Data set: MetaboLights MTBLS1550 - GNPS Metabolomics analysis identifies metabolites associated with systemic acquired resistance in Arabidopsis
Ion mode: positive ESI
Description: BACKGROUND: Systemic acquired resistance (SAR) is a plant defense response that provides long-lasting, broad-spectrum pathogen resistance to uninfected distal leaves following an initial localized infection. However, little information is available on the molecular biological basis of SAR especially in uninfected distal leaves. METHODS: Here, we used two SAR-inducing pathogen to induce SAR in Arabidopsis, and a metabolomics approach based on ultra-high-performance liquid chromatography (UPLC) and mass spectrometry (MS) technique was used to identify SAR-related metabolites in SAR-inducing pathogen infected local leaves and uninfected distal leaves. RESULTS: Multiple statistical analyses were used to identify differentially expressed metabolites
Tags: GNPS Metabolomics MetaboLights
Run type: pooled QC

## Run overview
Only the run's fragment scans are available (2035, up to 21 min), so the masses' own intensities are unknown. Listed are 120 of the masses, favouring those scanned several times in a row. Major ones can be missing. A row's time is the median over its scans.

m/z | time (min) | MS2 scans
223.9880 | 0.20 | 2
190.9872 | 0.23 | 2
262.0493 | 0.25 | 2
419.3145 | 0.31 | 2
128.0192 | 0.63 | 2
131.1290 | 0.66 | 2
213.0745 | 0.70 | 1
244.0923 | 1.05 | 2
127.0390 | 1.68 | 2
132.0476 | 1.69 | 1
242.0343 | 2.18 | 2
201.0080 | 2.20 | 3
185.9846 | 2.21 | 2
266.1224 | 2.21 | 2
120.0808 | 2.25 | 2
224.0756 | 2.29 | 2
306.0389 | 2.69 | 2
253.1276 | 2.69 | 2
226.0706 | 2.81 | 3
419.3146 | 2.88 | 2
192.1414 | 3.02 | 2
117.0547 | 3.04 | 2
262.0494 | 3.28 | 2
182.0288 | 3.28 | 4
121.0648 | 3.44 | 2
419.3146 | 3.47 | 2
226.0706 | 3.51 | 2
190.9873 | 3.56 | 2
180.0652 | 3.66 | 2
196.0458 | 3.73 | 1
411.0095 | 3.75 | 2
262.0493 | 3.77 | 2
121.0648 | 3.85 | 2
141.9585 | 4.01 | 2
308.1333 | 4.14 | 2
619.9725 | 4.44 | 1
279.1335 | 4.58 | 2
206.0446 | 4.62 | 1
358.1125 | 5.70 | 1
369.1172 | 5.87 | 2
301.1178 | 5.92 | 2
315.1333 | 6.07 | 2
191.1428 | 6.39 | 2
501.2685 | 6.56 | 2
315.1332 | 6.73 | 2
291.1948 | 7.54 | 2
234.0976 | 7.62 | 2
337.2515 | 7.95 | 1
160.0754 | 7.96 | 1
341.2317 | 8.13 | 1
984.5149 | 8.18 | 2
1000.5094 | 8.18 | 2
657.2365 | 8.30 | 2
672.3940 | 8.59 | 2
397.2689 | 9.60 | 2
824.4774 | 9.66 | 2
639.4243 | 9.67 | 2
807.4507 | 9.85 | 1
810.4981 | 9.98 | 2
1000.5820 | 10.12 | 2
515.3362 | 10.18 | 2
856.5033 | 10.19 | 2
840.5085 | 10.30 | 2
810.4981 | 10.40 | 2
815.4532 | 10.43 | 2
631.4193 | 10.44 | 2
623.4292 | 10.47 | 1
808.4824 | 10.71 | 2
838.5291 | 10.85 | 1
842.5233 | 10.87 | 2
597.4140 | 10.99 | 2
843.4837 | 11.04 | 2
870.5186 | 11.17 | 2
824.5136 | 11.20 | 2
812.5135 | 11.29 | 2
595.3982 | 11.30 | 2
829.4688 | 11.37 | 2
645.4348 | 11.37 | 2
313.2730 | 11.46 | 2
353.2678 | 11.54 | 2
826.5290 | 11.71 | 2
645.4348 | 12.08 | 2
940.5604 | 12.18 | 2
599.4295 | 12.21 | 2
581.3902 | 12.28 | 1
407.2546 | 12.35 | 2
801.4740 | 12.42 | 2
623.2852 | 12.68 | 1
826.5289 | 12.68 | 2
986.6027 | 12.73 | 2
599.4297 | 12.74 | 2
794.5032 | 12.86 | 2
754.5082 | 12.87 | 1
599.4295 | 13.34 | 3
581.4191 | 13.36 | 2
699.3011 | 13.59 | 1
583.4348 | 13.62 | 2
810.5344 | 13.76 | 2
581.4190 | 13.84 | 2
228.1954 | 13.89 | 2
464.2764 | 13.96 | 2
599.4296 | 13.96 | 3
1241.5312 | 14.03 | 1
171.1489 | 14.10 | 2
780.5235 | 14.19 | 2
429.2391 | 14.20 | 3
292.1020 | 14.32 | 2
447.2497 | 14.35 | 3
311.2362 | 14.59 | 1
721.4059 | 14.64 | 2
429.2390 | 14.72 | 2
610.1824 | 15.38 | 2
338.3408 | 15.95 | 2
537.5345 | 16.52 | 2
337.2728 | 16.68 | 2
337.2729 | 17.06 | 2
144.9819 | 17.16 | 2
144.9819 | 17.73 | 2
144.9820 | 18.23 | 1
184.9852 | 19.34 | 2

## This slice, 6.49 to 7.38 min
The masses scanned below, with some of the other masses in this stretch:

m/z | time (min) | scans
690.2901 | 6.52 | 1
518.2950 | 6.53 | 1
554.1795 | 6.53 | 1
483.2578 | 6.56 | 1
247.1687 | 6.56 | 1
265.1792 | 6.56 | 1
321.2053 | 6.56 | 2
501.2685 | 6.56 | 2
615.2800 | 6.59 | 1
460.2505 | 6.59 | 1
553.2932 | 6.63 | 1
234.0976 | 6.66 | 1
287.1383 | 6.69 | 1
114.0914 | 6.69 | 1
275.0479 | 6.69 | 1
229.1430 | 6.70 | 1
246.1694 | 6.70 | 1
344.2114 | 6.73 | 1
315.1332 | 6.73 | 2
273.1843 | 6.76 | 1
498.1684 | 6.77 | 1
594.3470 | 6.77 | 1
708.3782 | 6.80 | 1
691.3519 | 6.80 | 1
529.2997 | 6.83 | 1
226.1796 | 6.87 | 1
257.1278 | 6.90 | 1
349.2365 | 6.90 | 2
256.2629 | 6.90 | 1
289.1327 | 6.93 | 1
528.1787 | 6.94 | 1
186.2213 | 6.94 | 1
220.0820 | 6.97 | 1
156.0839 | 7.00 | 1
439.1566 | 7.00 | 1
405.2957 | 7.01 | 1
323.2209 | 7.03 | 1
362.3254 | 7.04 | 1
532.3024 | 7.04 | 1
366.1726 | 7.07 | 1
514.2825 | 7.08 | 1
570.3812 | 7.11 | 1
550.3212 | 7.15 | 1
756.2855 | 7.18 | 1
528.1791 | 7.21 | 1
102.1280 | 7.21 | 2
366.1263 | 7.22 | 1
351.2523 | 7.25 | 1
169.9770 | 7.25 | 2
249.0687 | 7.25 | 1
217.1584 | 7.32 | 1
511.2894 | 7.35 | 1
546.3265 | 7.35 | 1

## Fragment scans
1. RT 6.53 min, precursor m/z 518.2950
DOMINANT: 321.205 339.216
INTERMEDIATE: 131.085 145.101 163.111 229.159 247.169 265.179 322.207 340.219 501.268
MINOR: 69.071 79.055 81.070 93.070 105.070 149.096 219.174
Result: Ion C25H44NO10+, likely [M+NH4]+ of C25H40O10; structure open. Estimated probability 0.96.
Peak formulas, by exact mass: 69.071: C5H9+; 79.055: C6H7+; 81.070: C6H9+; 93.070: C7H9+; 105.070: C8H9+; 131.085: C10H11+; 145.101: C11H13+; 149.096: C10H13O+; 163.111: C11H15O+; 219.174: C15H23O+; 229.159: C16H21O+; 247.169: C16H23O2+; 339.216: C19H31O5+

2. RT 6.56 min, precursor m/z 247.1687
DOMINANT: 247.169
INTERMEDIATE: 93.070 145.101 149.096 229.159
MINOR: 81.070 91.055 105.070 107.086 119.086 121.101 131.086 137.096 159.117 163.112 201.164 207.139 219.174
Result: Composition C16H23O2+; not identified further. May be an in-source fragment. Estimated probability 1.00.
Peak formulas, by exact mass: 81.070: C6H9+; 91.055: C7H7+; 93.070: C7H9+; 105.070: C8H9+; 107.086: C8H11+; 119.086: C9H11+; 121.101: C9H13+; 131.086: C10H11+; 137.096: C9H13O+; 145.101: C11H13+; 149.096: C10H13O+ loss of C6H10O; 159.117: C12H15+ loss of C4H8O2; 163.112: C11H15O+ loss of C5H8O; 201.164: C15H21+ loss of CH2O2; 207.139: C13H19O2+ loss of C3H4; 219.174: C15H23O+ loss of CO; 229.159: C16H21O+ loss of H2O; 247.169: C16H23O2+ (precursor)

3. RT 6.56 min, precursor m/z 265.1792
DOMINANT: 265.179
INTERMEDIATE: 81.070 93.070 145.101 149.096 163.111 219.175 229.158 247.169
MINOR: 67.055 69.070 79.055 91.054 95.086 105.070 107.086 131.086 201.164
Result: Composition C16H25O3+; not identified further. Estimated probability 0.99.
Peak formulas, by exact mass: 67.055: C5H7+; 69.070: C5H9+; 79.055: C6H7+; 81.070: C6H9+; 91.054: C7H7+; 93.070: C7H9+; 95.086: C7H11+; 105.070: C8H9+; 107.086: C8H11+; 131.086: C10H11+; 145.101: C11H13+; 149.096: C10H13O+; 163.111: C11H15O+; 201.164: C15H21+ loss of CH2O2 + H2O; 219.175: C15H23O+ loss of CH2O2; 247.169: C16H23O2+ loss of H2O; 265.179: C16H25O3+ (precursor)

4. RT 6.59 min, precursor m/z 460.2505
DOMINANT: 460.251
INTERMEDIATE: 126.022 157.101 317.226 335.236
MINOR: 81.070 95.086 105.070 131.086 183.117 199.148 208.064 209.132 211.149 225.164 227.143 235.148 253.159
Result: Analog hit: (((7a,12b)-7,12-dihydroxy-24-oxocholan-24-yl)amino)ethanesulfonic acid | CC(CCC(=O)NCCS(=O)(=O)O)C1CCC2C3C(O)CC4CCCCC4(C)C3CC(O)C12C | [M+H-2H2O]+ | delta -4.0313 | -H4. Ion formula C26H38NO4S+. The scaffold is a hypothesis.
Peak formulas, by exact mass: 81.070: C6H9+; 95.086: C7H11+; 105.070: C8H9+; 126.022: C2H8NO3S+; 131.086: C10H11+; 157.101: C12H13+; 183.117: C14H15+; 199.148: C15H19+; 208.064: C7H14NO4S+; 211.149: C16H19+; 225.164: C17H21+; 317.226: C24H29+; 335.236: C24H31O+; 460.251: C26H38NO4S+ (precursor)

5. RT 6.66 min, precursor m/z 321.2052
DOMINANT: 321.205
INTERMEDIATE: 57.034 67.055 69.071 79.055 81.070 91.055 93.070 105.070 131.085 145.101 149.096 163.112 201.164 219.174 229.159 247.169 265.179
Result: Composition C19H29O4+; not identified further. Estimated probability 0.99.
Peak formulas, by exact mass: 57.034: C3H5O+; 67.055: C5H7+; 69.071: C5H9+; 79.055: C6H7+; 81.070: C6H9+; 91.055: C7H7+; 93.070: C7H9+; 105.070: C8H9+; 131.085: C10H11+; 145.101: C11H13+; 149.096: C10H13O+; 163.112: C11H15O+; 201.164: C15H21+; 219.174: C15H23O+; 229.159: C16H21O+ loss of C3H8O3; 247.169: C16H23O2+ loss of C3H6O2; 321.205: C19H29O4+ (precursor)

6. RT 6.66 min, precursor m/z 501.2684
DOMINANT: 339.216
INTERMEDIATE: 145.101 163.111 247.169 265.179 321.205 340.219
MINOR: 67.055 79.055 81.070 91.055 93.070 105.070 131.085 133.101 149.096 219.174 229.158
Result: Appears at about the same time as scan 1, and the two masses fit one molecule, C25H40O10, as [M+NH4]+ there and [M+H]+ here. That would make the ion C25H41O10+.
Peak formulas, by exact mass: 67.055: C5H7+; 79.055: C6H7+; 81.070: C6H9+; 91.055: C7H7+; 93.070: C7H9+; 105.070: C8H9+; 131.085: C10H11+; 133.101: C10H13+; 145.101: C11H13+; 149.096: C10H13O+; 163.111: C11H15O+; 219.174: C15H23O+; 229.158: C16H21O+; 247.169: C16H23O2+; 339.216: C19H31O5+

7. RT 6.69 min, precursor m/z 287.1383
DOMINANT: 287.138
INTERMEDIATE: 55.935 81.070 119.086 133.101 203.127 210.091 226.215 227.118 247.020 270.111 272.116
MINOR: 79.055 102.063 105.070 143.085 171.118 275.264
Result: Composition C16H19N2O3+; not identified further. May be an in-source fragment. Estimated probability 0.95.
Peak formulas, by exact mass: 79.055: C6H7+; 81.070: C6H9+; 105.070: C8H9+; 119.086: C9H11+; 133.101: C10H13+; 143.085: C11H11+; 171.118: C13H15+; 210.091: C14H12NO+ loss of C2H7NO2; 227.118: C14H15N2O+ loss of C2H4O2; 272.116: C15H16N2O3+•; 287.138: C16H19N2O3+ (precursor)

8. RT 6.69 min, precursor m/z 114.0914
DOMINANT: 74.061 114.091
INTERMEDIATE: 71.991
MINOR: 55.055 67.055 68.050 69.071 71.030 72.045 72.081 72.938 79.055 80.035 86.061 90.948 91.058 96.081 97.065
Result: Composition C6H12NO+; not identified further. Estimated probability 0.99.
Peak formulas, by exact mass: 55.055: C4H7+ loss of C2H5NO; 68.050: C4H6N+ loss of C2H6O; 69.071: C5H9+ loss of CH3NO; 74.061: C3H8NO+ loss of C3H4; 79.055: C6H7+ loss of H2O + NH3; 96.081: C6H10N+ loss of H2O; 97.065: C6H9O+ loss of NH3; 114.091: C6H12NO+ (precursor)

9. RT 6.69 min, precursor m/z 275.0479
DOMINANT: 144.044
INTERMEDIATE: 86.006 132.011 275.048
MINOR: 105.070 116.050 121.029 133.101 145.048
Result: Ion C13H11N2O3S+, likely [M+H]+ of C13H10N2O3S; structure open. Estimated probability 0.98.
Candidates for C13H10N2O3S [M+H]+, with the chance of each: 0.49 Indolokine A4, O=C(C1=NC(C(=O)O)CS1)c1c[nH]c2ccccc12; 0.51 something else
Peak formulas, by exact mass: 86.006: C3H4NS+; 132.011: C4H6NO2S+; 144.044: C9H6NO+; 275.048: C13H11N2O3S+ (precursor)

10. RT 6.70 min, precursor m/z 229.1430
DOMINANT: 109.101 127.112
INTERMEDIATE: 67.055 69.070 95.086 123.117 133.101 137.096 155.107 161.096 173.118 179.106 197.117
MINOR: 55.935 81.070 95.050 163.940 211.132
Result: Composition C12H21O4+; not identified further. Estimated probability 1.00. Class: Keto acids and derivatives.
Peak formulas, by exact mass: 67.055: C5H7+; 69.070: C5H9+; 81.070: C6H9+; 95.050: C6H7O+; 95.086: C7H11+; 109.101: C8H13+; 123.117: C9H15+; 127.112: C8H15O+; 133.101: C10H13+; 137.096: C9H13O+ loss of C3H8O3; 155.107: C9H15O2+ loss of C3H6O2; 161.096: C11H13O+; 173.118: C9H17O3+ loss of C3H4O; 179.106: C11H15O2+; 197.117: C11H17O3+ loss of CH4O

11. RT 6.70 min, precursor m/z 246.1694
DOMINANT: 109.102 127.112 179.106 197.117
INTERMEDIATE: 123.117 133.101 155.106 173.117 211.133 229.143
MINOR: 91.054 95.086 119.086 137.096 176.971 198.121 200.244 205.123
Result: Composition C12H24NO4+; not identified further. Estimated probability 1.00.
Peak formulas, by exact mass: 91.054: C7H7+; 95.086: C7H11+; 109.102: C8H13+; 119.086: C9H11+; 123.117: C9H15+; 127.112: C8H15O+; 133.101: C10H13+; 137.096: C9H13O+; 155.106: C9H15O2+ loss of C3H9NO2; 173.117: C9H17O3+ loss of C3H7NO; 179.106: C11H15O2+; 197.117: C11H17O3+; 211.133: C12H19O3+ loss of H2O + NH3

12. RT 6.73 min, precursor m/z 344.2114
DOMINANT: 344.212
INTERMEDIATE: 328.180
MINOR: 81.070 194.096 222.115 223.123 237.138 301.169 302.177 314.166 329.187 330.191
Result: Composition C23H26N3+; not identified further. Estimated probability 1.00.
Peak formulas, by exact mass: 81.070: C6H9+; 194.096: C14H12N+; 222.115: C15H14N2+•; 223.123: C15H15N2+; 237.138: C16H17N2+; 314.166: C21H20N3+ loss of C2H6; 328.180: C22H22N3+ loss of CH4; 344.212: C23H26N3+ (precursor)

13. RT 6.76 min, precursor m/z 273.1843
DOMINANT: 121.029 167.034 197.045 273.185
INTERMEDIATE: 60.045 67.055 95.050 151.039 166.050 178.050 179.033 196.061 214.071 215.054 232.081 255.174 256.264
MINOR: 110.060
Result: Tentative composition C18H25O2+. Much of the strong signal is not assigned to this ion.

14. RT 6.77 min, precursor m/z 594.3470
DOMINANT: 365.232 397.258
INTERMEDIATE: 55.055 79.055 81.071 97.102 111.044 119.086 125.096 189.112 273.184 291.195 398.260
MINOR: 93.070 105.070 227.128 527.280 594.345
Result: Ion C28H52NO12+, likely [M+NH4]+ of C28H48O12; structure open.

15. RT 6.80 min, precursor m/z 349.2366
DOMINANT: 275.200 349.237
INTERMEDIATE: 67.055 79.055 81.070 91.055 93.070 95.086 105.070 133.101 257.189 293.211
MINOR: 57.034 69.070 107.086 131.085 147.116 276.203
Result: Composition C21H33O4+; not identified further. Estimated probability 1.00.
Candidates for C21H34O5 [M+H-H2O]+, with the chance of each: 0.21 CCC=CCC1C(=O)C=CC1CCCCCCCC(=O)OCC(O)CO; 0.79 something else
Peak formulas, by exact mass: 57.034: C3H5O+; 67.055: C5H7+; 69.070: C5H9+; 79.055: C6H7+; 81.070: C6H9+; 91.055: C7H7+; 93.070: C7H9+; 95.086: C7H11+; 105.070: C8H9+; 107.086: C8H11+; 131.085: C10H11+; 133.101: C10H13+; 147.116: C11H15+; 275.200: C18H27O2+ loss of C3H6O2; 293.211: C18H29O3+ loss of C3H4O; 349.237: C21H33O4+ (precursor)

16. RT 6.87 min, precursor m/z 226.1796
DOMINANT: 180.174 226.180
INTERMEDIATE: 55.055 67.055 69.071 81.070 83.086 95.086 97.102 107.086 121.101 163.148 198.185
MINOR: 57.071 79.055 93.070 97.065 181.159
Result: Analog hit: FA 13:1;O2 | [M+H-H2O]+ | delta -0.9840 | +HN -O. That gives C13H24NO2+. Likely change: O replaced by NH (such as acid to amide). The link is tentative.
Peak formulas, by exact mass: 55.055: C4H7+; 57.071: C4H9+; 67.055: C5H7+; 69.071: C5H9+; 79.055: C6H7+; 81.070: C6H9+; 83.086: C6H11+; 93.070: C7H9+; 95.086: C7H11+; 97.065: C6H9O+; 97.102: C7H13+; 107.086: C8H11+; 121.101: C9H13+; 163.148: C12H19+ loss of CH5NO2; 180.174: C12H22N+ loss of CH2O2; 181.159: C12H21O+ loss of CH3NO; 226.180: C13H24NO2+ (precursor)

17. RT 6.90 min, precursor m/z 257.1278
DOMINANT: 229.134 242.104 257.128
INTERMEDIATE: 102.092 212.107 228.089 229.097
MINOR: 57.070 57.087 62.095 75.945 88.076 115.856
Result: Composition C15H17N2O2+; not identified further. Estimated probability 1.00.
Peak formulas, by exact mass: 57.070: C4H9+; 88.076: C4H10NO+; 102.092: C5H12NO+; 212.107: C14H14NO+ loss of CH3NO; 228.089: C13H12N2O2+•; 229.097: C13H13N2O2+ loss of C2H4; 229.134: C14H17N2O+ loss of CO; 242.104: C14H14N2O2+•; 257.128: C15H17N2O2+ (precursor)

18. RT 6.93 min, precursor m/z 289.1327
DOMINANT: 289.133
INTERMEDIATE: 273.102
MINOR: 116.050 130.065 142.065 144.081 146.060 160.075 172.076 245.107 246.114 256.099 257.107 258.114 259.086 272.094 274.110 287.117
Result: Ion C19H17N2O+, likely [M+H]+ of C19H16N2O; structure open. Estimated probability 0.92.
Peak formulas, by exact mass: 116.050: C8H6N+; 130.065: C9H8N+; 142.065: C10H8N+; 144.081: C10H10N+; 146.060: C9H8NO+; 160.075: C10H10NO+; 172.076: C11H10NO+; 245.107: C17H13N2+ loss of C2H4O; 259.086: C17H11N2O+ loss of C2H6; 273.102: C18H13N2O+ loss of CH4; 289.133: C19H17N2O+ (precursor)

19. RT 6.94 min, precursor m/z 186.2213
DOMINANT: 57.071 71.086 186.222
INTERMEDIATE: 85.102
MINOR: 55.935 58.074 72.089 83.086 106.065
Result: Composition C12H28N+; not identified further. Estimated probability 1.00. Class: Organonitrogen compounds.
Peak formulas, by exact mass: 57.071: C4H9+; 71.086: C5H11+; 85.102: C6H13+; 186.222: C12H28N+ (precursor)

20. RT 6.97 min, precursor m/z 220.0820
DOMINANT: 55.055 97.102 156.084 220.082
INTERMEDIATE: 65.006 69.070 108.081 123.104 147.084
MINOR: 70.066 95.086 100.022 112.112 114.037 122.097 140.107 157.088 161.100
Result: Neutral formula C9H17NOS2 ([M+H]+); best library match 7-Methylsulfinylheptyl isothiocyanate, SMILES CS(=O)CCCCCCCN=C=S. Compound class: Organosulfur compounds / Sulfoxides.
Peak formulas, by exact mass: 55.055: C4H7+; 65.006: CH5OS+; 69.070: C5H9+; 95.086: C7H11+; 97.102: C7H13+; 100.022: C4H6NS+; 108.081: C7H10N+; 112.112: C7H14N+; 114.037: C5H8NS+; 122.097: C8H12N+; 147.084: C7H15OS+ loss of C2H3NS; 156.084: C8H14NS+ loss of CH4OS; 220.082: C9H18NOS2+ (precursor)

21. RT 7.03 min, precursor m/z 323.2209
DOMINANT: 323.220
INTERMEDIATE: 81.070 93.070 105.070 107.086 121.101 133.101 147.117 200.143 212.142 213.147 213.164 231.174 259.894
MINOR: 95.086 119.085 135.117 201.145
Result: Fragments with one fitting formula: 147.117 C11H15+, 135.117 C10H15+, 133.101 C10H13+, 121.101 C9H13+, 119.085 C9H11+, 107.086 C8H11+, 105.070 C8H9+, 95.086 C7H11+, 93.070 C7H9+, 81.070 C6H9+. No confident formula. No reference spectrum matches.

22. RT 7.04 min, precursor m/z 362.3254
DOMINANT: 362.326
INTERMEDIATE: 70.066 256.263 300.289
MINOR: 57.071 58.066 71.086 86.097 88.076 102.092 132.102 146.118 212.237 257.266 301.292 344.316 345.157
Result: Composition C20H44NO4+; not identified further. Estimated probability 1.00. Class: Organonitrogen compounds.
Peak formulas, by exact mass: 57.071: C4H9+; 58.066: C3H8N+; 70.066: C4H8N+; 71.086: C5H11+; 86.097: C5H12N+; 88.076: C4H10NO+; 102.092: C5H12NO+; 132.102: C6H14NO2+; 146.118: C7H16NO2+; 212.237: C14H30N+; 256.263: C16H34NO+; 300.289: C18H38NO2+ loss of C2H6O2; 344.316: C20H42NO3+ loss of H2O; 362.326: C20H44NO4+ (precursor)

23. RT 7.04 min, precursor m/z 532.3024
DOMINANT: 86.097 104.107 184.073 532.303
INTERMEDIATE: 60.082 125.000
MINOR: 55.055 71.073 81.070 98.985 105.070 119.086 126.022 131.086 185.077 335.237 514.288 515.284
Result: Tentatively the lipid PC 18:3 (C26H46NO8P, [M+H]+). Estimated probability 0.51.
Peak formulas, by exact mass: 60.082: C3H10N+; 86.097: C5H12N+; 98.985: H4O4P+; 104.107: C5H14NO+; 125.000: C2H6O4P+; 184.073: C5H15NO4P+; 532.303: C26H47NO8P+ (precursor)

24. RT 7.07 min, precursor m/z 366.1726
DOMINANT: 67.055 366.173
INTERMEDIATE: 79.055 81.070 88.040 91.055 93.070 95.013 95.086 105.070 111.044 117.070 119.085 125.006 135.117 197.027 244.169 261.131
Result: Tentative composition C19H28NO4S+. Estimated probability 0.70.
Peak formulas, by exact mass: 67.055: C5H7+; 79.055: C6H7+; 81.070: C6H9+; 88.040: C3H6NO2+; 91.055: C7H7+; 93.070: C7H9+; 95.013: C5H3O2+; 95.086: C7H11+; 105.070: C8H9+; 111.044: C6H7O2+; 117.070: C9H9+; 119.085: C9H11+; 125.006: C6H5OS+; 135.117: C10H15+; 197.027: C9H9O3S+; 244.169: C16H22NO+; 261.131: C16H21OS+; 366.173: C19H28NO4S+ (precursor)

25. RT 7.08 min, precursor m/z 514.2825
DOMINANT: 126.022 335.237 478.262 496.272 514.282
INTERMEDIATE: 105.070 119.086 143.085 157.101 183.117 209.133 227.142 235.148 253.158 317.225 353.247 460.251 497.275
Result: Ion C26H44NO7S+, likely [M+H]+ of C26H43NO7S; structure open. Estimated probability 0.80. Class: Steroids and steroid derivatives.
Candidates for C26H43NO7S [M+H]+, with the chance of each: 0.11 CC(CCC(=O)NCCS(=O)(=O)O)C1CCC2C3C(=O)C(O)C4CC(O)CCC4(C)C3CCC12C (in silico); 0.09 7-oxo-taurodeoxycholate, CC(CCC(=O)NCCS(=O)(=O)O)C1CCC2C3C(=O)CC4CC(O)CCC4(C)C3CC(O)C12C; 0.80 something else
Peak formulas, by exact mass: 105.070: C8H9+; 119.086: C9H11+; 126.022: C2H8NO3S+; 143.085: C11H11+; 157.101: C12H13+; 183.117: C14H15+; 209.133: C16H17+; 235.148: C18H19+; 335.237: C24H31O+; 353.247: C24H33O2+; 460.251: C23H40O7S+•; 478.262: C26H40NO5S+ loss of 2 H2O; 514.282: C26H44NO7S+ (precursor)

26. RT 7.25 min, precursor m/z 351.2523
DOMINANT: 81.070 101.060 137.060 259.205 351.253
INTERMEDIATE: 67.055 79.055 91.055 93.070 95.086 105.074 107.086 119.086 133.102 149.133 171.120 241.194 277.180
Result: Tentatively the lipid MG 18:4 (C21H34O4, [M+H]+). Estimated probability 0.50.
Peak formulas, by exact mass: 67.055: C5H7+; 79.055: C6H7+; 81.070: C6H9+; 91.055: C7H7+; 93.070: C7H9+; 95.086: C7H11+; 101.060: C5H9O2+; 107.086: C8H11+; 119.086: C9H11+; 133.102: C10H13+; 137.060: C8H9O2+; 149.133: C11H17+; 259.205: C18H27O+ loss of C3H8O3; 277.180: C17H25O3+ loss of C4H10O; 351.253: C21H35O4+ (precursor)

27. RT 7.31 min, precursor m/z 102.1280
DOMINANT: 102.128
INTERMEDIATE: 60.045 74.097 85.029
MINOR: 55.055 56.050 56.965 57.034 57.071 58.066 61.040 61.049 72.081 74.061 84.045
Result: [M+H]+ of C6H15N, probably Triethylamine, CCN(CC)CC.

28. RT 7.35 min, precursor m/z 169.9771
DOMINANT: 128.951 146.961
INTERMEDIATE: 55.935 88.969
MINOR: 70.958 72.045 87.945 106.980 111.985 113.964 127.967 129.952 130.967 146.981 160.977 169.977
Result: Reads as inorganic or metal-containing ion. Estimated probability 0.80.

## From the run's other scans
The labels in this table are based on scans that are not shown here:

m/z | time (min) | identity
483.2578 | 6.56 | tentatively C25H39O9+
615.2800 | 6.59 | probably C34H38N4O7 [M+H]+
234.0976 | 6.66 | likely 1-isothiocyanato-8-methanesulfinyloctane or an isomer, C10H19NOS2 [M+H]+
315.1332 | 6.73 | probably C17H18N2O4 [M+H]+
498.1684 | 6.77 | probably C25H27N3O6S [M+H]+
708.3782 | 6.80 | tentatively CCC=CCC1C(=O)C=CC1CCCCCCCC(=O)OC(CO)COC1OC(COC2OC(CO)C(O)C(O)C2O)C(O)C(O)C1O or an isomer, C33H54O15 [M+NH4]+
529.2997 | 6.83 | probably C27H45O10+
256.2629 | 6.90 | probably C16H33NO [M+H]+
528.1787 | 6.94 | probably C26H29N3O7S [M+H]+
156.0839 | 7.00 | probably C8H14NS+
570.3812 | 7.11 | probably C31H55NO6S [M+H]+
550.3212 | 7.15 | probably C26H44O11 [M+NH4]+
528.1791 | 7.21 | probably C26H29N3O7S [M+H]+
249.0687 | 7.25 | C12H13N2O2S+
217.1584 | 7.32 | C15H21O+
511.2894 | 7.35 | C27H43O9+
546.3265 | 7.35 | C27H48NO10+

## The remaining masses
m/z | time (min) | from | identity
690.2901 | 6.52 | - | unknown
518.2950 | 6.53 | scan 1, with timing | probably [M+NH4]+ of the molecule that gives 501.2685 (C25H40O10)
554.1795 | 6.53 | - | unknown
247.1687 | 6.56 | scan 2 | C16H23O2+
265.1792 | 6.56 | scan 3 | C16H25O3+
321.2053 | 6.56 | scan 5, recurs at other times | C19H29O4+ (perhaps background, or a peak's tail)
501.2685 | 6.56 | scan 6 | probably C25H40O10 [M+H]+
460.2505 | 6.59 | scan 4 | C26H38NO4S+
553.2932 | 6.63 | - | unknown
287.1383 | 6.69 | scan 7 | C16H19N2O3+
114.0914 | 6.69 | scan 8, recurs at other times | C6H12NO+ (perhaps background, or a peak's tail)
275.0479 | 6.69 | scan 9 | probably C13H10N2O3S [M+H]+
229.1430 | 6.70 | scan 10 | C12H21O4+
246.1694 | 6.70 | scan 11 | C12H24NO4+
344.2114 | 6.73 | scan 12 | C23H26N3+
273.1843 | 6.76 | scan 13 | tentatively C18H25O2+ (the spectrum may be mixed)
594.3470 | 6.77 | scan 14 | probably C28H48O12 [M+NH4]+
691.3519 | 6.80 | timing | probably [M+H]+ of the molecule that gives 708.3782 (C33H54O15)
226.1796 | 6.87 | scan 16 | C13H24NO2+
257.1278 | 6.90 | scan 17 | C15H17N2O2+
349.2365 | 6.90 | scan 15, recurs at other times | C21H33O4+ (perhaps background, or a peak's tail)
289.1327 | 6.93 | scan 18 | probably C19H16N2O [M+H]+
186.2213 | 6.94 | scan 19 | C12H28N+
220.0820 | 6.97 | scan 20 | putatively 7-Methylsulfinylheptyl isothiocyanate, C9H17NOS2 [M+H]+
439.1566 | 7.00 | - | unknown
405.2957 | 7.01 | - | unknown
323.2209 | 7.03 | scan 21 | unknown
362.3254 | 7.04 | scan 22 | C20H44NO4+
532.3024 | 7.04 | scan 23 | tentatively PC 18:3, C26H46NO8P [M+H]+
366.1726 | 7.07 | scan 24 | tentatively C19H28NO4S+
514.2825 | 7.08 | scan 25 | probably C26H43NO7S [M+H]+
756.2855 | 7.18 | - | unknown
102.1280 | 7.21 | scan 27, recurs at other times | likely Triethylamine, C6H15N [M+H]+, usually a lab contaminant (perhaps background, or a peak's tail)
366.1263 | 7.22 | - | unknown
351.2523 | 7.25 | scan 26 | tentatively MG 18:4, C21H34O4 [M+H]+
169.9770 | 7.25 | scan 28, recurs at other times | probably an inorganic or metal-containing ion (perhaps background, or a peak's tail)

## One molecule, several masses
- At 6.56 min, 2 masses probably come from one molecule, C25H40O10: 501.2685 [M+H]+ and 518.2950 [M+NH4]+.
- At 6.80 min, 2 masses probably come from one molecule, tentatively CCC=CCC1C(=O)C=CC1CCCCCCCC(=O)OC(CO)COC1OC(COC2OC(CO)C(O)C(O)C2O)C(O)C(O)C1O or an isomer (C33H54O15): 708.3782 [M+NH4]+ and 691.3519 [M+H]+.